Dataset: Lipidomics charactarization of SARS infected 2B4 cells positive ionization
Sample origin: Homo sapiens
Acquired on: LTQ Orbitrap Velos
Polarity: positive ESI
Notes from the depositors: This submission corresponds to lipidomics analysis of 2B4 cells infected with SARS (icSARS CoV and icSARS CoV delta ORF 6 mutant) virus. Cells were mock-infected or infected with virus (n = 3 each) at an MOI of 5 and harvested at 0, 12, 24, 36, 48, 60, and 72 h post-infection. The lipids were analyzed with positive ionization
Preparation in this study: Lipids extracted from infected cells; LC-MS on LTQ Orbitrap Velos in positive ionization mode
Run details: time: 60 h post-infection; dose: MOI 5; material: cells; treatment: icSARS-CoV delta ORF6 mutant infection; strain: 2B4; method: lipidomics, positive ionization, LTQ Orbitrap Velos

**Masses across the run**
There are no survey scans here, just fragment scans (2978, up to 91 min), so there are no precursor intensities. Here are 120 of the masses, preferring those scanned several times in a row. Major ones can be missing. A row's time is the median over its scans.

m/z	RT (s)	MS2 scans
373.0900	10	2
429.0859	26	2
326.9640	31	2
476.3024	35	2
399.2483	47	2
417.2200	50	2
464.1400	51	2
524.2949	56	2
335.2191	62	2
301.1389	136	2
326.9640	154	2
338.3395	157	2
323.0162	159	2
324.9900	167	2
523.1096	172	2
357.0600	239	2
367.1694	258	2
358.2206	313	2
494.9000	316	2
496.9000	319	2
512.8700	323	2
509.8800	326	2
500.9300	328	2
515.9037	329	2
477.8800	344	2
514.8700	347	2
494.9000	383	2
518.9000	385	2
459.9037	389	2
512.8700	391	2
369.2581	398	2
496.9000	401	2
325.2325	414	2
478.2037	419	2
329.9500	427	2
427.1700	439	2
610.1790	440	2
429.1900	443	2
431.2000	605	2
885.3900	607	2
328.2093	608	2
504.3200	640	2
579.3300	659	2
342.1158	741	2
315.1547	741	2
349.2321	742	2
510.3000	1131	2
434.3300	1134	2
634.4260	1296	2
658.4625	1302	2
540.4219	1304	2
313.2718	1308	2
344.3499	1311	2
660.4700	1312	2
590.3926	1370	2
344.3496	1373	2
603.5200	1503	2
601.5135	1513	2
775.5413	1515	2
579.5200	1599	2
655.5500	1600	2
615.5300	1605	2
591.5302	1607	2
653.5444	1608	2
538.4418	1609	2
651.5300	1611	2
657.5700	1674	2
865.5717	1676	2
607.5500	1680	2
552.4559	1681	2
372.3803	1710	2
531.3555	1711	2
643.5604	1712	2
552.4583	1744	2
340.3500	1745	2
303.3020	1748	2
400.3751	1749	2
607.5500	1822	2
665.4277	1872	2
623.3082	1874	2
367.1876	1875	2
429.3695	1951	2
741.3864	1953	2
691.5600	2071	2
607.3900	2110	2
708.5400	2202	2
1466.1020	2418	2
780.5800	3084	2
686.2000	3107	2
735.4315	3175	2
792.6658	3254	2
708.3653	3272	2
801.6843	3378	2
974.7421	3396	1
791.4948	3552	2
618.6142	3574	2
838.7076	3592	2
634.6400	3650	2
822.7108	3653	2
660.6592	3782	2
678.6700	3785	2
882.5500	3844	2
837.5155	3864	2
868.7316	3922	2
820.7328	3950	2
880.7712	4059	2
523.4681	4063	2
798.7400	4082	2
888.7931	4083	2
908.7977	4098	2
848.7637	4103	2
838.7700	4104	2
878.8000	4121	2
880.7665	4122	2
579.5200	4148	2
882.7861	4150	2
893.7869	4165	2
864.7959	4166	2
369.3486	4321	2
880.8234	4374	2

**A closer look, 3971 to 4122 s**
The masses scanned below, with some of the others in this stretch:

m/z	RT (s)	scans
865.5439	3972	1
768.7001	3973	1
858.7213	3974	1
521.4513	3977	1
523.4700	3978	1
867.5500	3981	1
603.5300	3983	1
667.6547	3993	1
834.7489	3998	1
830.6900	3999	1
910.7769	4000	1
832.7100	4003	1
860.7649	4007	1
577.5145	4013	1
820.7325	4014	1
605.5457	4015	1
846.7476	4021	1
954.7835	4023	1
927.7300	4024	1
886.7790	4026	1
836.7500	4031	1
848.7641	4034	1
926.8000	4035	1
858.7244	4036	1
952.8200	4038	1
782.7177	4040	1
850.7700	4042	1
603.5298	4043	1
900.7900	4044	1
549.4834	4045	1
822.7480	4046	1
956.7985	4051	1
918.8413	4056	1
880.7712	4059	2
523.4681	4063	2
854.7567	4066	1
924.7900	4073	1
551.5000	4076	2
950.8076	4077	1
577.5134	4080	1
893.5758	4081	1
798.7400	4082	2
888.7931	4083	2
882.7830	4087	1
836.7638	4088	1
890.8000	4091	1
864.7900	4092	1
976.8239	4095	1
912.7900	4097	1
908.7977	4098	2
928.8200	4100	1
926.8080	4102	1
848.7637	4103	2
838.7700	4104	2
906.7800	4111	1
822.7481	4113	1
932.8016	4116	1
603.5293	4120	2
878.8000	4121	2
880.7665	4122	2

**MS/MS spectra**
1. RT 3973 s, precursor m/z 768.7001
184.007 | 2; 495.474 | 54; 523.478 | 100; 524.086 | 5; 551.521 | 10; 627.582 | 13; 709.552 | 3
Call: Ion formula probably C47H94NO6+.

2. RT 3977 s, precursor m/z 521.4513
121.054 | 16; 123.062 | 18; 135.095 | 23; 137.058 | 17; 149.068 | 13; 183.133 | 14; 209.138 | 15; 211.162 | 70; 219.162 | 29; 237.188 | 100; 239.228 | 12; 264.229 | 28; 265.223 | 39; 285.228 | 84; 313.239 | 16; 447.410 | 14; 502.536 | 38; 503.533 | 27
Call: Ion formula probably C33H61O4+. This scan alone may not settle the call. Much of the strong signal is not assigned to this ion.

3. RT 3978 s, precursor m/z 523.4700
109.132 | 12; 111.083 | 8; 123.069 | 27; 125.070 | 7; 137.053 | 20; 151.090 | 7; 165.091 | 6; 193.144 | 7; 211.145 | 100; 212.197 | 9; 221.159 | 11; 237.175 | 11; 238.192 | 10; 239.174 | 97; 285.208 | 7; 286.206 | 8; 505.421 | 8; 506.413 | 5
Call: Ion formula probably C33H63O4+. This scan alone may not settle the call.

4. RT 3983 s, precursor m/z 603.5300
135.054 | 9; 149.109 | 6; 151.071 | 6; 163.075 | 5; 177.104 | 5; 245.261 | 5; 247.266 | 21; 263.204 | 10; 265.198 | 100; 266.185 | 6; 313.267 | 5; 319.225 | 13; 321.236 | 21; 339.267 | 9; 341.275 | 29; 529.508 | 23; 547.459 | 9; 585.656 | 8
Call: Ion formula probably C39H71O4+. This scan alone may not settle the call. Much of the strong signal is not assigned to this ion.

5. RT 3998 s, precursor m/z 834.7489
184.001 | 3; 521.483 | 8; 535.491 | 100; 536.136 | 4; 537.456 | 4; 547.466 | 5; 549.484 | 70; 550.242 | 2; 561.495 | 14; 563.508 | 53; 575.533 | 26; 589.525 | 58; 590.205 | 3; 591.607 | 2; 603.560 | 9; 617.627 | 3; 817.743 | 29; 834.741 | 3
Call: Composition C52H100NO6+; not identified further.
Assigned peaks:
- 547.466: C35H63O4+
- 549.484: C35H65O4+
- 817.743: C52H99NO5+•
- 834.741: precursor

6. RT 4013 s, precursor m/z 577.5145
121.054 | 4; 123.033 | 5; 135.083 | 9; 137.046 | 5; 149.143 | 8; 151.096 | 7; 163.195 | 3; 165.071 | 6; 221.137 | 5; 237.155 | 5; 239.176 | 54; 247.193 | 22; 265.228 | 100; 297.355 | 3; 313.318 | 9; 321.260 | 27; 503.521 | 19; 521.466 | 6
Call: Ion formula probably C37H69O4+. This scan alone may not settle the call.

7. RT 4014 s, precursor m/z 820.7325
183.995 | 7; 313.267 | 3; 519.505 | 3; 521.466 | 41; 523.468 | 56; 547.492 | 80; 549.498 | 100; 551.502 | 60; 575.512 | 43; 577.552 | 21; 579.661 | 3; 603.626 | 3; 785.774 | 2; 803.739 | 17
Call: Composition C51H98NO6+; not identified further.

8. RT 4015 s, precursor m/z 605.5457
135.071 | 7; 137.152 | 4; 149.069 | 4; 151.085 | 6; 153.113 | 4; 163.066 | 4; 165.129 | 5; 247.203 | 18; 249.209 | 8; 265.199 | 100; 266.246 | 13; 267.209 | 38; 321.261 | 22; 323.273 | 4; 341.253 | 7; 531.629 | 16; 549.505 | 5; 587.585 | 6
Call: Ion formula probably C39H73O4+.

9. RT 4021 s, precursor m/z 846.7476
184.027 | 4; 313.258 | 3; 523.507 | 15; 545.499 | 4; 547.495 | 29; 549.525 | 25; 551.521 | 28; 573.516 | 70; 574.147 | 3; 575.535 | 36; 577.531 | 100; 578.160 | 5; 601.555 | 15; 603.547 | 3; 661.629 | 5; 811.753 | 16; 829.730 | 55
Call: Ion formula probably C53H100NO6+. This scan alone may not settle the call.

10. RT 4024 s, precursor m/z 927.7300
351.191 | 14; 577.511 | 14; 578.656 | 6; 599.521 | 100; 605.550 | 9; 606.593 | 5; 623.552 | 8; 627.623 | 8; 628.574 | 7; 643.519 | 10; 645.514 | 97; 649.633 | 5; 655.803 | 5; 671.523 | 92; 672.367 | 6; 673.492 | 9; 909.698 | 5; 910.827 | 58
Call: Ion formula probably C59H100NaO6+. This scan alone may not settle the call.

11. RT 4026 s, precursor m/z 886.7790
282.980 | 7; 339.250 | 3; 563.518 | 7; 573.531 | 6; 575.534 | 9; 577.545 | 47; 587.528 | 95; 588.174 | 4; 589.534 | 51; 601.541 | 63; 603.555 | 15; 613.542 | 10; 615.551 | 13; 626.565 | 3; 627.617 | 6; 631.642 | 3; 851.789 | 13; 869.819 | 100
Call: Ion formula probably C56H104NO6+.

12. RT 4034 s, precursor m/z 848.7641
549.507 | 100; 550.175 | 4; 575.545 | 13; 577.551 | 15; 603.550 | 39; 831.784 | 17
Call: Composition C53H102NO6+; not identified further. This scan alone may not settle the call.
Assigned peaks:
- 577.551: C38H73O3+
- 603.550: C36H75O6+

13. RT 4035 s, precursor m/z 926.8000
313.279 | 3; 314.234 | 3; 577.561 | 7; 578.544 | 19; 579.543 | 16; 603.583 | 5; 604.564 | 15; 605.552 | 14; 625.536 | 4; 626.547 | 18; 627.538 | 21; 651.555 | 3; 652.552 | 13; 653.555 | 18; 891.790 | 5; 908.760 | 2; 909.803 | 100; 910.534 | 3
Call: Ion formula probably C59H106NO6+. The selected precursor is its M+2 isotope peak.

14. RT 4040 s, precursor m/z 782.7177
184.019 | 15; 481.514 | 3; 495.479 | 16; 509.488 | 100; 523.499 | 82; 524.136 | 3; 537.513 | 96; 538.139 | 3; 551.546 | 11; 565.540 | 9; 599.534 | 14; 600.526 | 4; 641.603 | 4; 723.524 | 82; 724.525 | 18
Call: Composition C48H96NO6+; not identified further. This scan alone may not settle the call.

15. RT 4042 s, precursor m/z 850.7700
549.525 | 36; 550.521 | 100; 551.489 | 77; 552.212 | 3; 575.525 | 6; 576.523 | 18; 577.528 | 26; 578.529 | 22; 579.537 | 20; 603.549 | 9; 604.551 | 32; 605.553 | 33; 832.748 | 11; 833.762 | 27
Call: Ion formula probably C53H102NO6+. The selected precursor is its M+2 isotope peak.

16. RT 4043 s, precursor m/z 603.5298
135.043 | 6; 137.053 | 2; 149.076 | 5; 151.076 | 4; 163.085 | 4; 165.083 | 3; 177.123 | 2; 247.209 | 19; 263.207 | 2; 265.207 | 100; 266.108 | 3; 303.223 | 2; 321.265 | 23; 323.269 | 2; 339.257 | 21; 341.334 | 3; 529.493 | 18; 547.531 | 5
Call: Ion formula probably C39H71O4+. Much of the strong signal is not assigned to this ion.

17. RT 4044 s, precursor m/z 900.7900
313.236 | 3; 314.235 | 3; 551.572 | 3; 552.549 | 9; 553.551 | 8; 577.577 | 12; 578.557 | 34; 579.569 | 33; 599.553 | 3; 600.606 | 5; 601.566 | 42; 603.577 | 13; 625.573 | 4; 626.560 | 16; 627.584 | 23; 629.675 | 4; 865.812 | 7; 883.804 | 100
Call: Ion formula probably C57H106NO6+. This scan alone may not settle the call.

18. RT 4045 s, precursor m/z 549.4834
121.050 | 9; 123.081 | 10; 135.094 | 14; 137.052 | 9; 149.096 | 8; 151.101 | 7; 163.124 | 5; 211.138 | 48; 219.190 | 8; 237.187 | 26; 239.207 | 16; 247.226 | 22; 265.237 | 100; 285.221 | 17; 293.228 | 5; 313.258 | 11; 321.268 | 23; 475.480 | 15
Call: Composition C35H65O4+; not identified further. This scan alone may not settle the call.

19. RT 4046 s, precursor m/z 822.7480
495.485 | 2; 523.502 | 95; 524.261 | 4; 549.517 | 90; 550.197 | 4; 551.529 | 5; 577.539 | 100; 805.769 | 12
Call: Composition C51H100NO6+; not identified further. This scan alone may not settle the call.

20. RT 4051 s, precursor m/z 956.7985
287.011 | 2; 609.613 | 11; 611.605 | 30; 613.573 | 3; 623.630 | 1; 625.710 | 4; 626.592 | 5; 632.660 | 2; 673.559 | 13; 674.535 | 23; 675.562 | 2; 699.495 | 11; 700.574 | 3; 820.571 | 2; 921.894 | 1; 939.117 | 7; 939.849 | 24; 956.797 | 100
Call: Ion formula probably C63H106NO5+. This scan alone may not settle the call.

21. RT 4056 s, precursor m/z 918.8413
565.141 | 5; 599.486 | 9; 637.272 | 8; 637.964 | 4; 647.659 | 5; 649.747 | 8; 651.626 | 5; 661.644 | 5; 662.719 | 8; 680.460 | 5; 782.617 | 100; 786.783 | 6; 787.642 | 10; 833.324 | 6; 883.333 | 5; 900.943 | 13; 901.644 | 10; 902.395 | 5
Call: Ion formula probably C58H112NO6+. Much of the strong signal is not assigned to this ion.

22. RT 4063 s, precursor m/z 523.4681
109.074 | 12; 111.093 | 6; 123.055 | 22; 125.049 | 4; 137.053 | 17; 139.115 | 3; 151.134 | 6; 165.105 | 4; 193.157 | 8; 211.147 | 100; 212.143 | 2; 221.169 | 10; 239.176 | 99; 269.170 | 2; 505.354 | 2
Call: Composition C33H63O4+; not identified further. This scan alone may not settle the call.

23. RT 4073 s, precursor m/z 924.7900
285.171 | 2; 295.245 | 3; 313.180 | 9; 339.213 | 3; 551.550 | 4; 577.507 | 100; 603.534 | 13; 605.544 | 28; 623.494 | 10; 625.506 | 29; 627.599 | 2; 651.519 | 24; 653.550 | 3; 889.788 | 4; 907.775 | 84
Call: Composition C59H106NO6+; not identified further. This scan alone may not settle the call.

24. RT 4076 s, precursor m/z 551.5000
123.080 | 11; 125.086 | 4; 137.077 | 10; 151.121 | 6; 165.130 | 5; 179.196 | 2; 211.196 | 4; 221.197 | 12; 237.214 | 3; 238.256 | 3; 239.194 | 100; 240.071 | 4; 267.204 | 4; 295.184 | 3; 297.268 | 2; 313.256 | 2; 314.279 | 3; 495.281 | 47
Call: Composition C35H67O4+; not identified further. This scan alone may not settle the call.

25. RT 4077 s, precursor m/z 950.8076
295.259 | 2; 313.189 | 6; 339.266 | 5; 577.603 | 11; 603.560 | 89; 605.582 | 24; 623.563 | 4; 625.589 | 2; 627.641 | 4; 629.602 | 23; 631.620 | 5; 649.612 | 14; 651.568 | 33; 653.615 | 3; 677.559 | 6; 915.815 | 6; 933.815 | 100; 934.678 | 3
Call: Ion formula probably C61H108NO6+.

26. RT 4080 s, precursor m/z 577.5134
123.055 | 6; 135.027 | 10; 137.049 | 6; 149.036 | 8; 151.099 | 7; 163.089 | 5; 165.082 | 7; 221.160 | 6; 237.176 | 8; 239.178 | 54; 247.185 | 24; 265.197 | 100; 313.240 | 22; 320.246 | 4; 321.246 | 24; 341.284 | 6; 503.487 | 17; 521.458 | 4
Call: Ion formula probably C37H69O4+. This scan alone may not settle the call.

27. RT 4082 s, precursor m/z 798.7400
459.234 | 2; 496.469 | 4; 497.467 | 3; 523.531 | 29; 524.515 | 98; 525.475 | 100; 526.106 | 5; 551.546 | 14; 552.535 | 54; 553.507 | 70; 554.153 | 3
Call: Ion formula probably C49H98NO6+. The selected precursor is its M+2 isotope peak.

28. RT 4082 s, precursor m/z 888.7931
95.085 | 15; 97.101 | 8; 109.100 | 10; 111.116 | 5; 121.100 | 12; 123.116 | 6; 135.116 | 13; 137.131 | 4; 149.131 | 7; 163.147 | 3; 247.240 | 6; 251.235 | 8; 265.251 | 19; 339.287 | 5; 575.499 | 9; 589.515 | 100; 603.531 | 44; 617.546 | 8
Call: [M+NH4]+ of TG 53:3, C56H102O6 (rule-based lipid annotation). Sum composition; the individual chains are not resolved.
Assigned peaks:
- 95.085: C7H11+
- 97.101: C7H13+
- 109.100: C8H13+
- 111.116: C8H15+
- 121.100: C9H13+
- 123.116: C9H15+
- 135.116: C10H15+
- 149.131: C11H17+
- 247.240: C18H31+
- 251.235: C17H31O+
- 265.251: C18H33O+
- 339.287: C21H39O3+
- 575.499: C37H67O4+
- 589.515: C38H69O4+
- 603.531: C39H71O4+
- 617.546: C40H73O4+

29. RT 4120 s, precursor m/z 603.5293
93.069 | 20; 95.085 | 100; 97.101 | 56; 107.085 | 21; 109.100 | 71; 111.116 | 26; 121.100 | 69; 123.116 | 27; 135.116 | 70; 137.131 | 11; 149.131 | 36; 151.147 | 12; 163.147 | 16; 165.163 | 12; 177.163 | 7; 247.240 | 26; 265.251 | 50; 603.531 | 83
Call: C39H71O4+; most likely C39H72O5 as [M+H-H2O]+. No structure assigned.
Assigned peaks:
- 93.069: C7H9+
- 95.085: C7H11+
- 97.101: C7H13+
- 107.085: C8H11+
- 109.100: C8H13+
- 111.116: C8H15+
- 121.100: C9H13+
- 123.116: C9H15+
- 135.116: C10H15+
- 137.131: C10H17+
- 149.131: C11H17+
- 151.147: C11H19+
- 163.147: C12H19+
- 165.163: C12H21+
- 177.163: C13H21+
- 247.240: C18H31+
- 265.251: C18H33O+
- 603.531: precursor

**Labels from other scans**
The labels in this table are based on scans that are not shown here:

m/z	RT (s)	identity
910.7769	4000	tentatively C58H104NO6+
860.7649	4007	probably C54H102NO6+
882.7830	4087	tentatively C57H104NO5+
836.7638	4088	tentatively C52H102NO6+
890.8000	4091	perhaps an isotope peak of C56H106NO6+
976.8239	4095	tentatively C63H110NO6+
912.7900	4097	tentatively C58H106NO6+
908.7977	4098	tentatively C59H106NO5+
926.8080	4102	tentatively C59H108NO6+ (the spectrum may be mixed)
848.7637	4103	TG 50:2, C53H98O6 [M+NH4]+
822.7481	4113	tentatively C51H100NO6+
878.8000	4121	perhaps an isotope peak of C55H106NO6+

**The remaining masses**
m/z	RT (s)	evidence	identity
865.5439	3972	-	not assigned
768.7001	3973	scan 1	tentatively C47H94NO6+
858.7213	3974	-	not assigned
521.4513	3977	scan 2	tentatively C33H61O4+ (the spectrum may be mixed)
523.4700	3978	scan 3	tentatively C33H63O4+
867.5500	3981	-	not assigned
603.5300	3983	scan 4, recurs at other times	tentatively C39H71O4+ (the spectrum may be mixed) (perhaps background, or a peak's tail)
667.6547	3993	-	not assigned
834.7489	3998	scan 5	C52H100NO6+
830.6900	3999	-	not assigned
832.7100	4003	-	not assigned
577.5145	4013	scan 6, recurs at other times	tentatively C37H69O4+ (perhaps background, or a peak's tail)
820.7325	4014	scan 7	probably C51H98NO6+
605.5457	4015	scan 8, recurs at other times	tentatively C39H73O4+ (perhaps background, or a peak's tail)
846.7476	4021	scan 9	tentatively C53H100NO6+
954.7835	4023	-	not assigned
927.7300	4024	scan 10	tentatively C59H100NaO6+
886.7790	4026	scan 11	tentatively C56H104NO6+
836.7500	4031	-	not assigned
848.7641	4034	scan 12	probably C53H102NO6+
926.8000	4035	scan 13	perhaps an isotope peak of C59H106NO6+
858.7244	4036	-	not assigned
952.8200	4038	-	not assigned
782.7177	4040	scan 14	probably C48H96NO6+
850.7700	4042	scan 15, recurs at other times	perhaps an isotope peak of C53H102NO6+ (perhaps background, or a peak's tail)
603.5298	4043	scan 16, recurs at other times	tentatively C39H71O4+ (the spectrum may be mixed) (perhaps background, or a peak's tail)
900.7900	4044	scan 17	tentatively C57H106NO6+
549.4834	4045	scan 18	probably C35H65O4+
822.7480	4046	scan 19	probably C51H100NO6+
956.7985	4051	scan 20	tentatively C63H106NO5+
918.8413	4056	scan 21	tentatively C58H112NO6+ (the spectrum may be mixed)
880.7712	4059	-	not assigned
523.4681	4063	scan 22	probably C33H63O4+
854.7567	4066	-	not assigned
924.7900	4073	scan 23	probably C59H106NO6+
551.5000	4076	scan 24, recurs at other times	probably C35H67O4+ (perhaps background, or a peak's tail)
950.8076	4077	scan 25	tentatively C61H108NO6+
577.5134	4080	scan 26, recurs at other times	tentatively C37H69O4+ (perhaps background, or a peak's tail)
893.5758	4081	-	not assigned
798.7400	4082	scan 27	perhaps an isotope peak of C49H98NO6+
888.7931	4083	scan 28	TG 53:3, C56H102O6 [M+NH4]+
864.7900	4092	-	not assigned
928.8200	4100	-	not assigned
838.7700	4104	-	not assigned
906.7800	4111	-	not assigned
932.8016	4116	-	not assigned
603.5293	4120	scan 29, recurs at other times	probably C39H72O5 [M+H-H2O]+ (perhaps background, or a peak's tail)
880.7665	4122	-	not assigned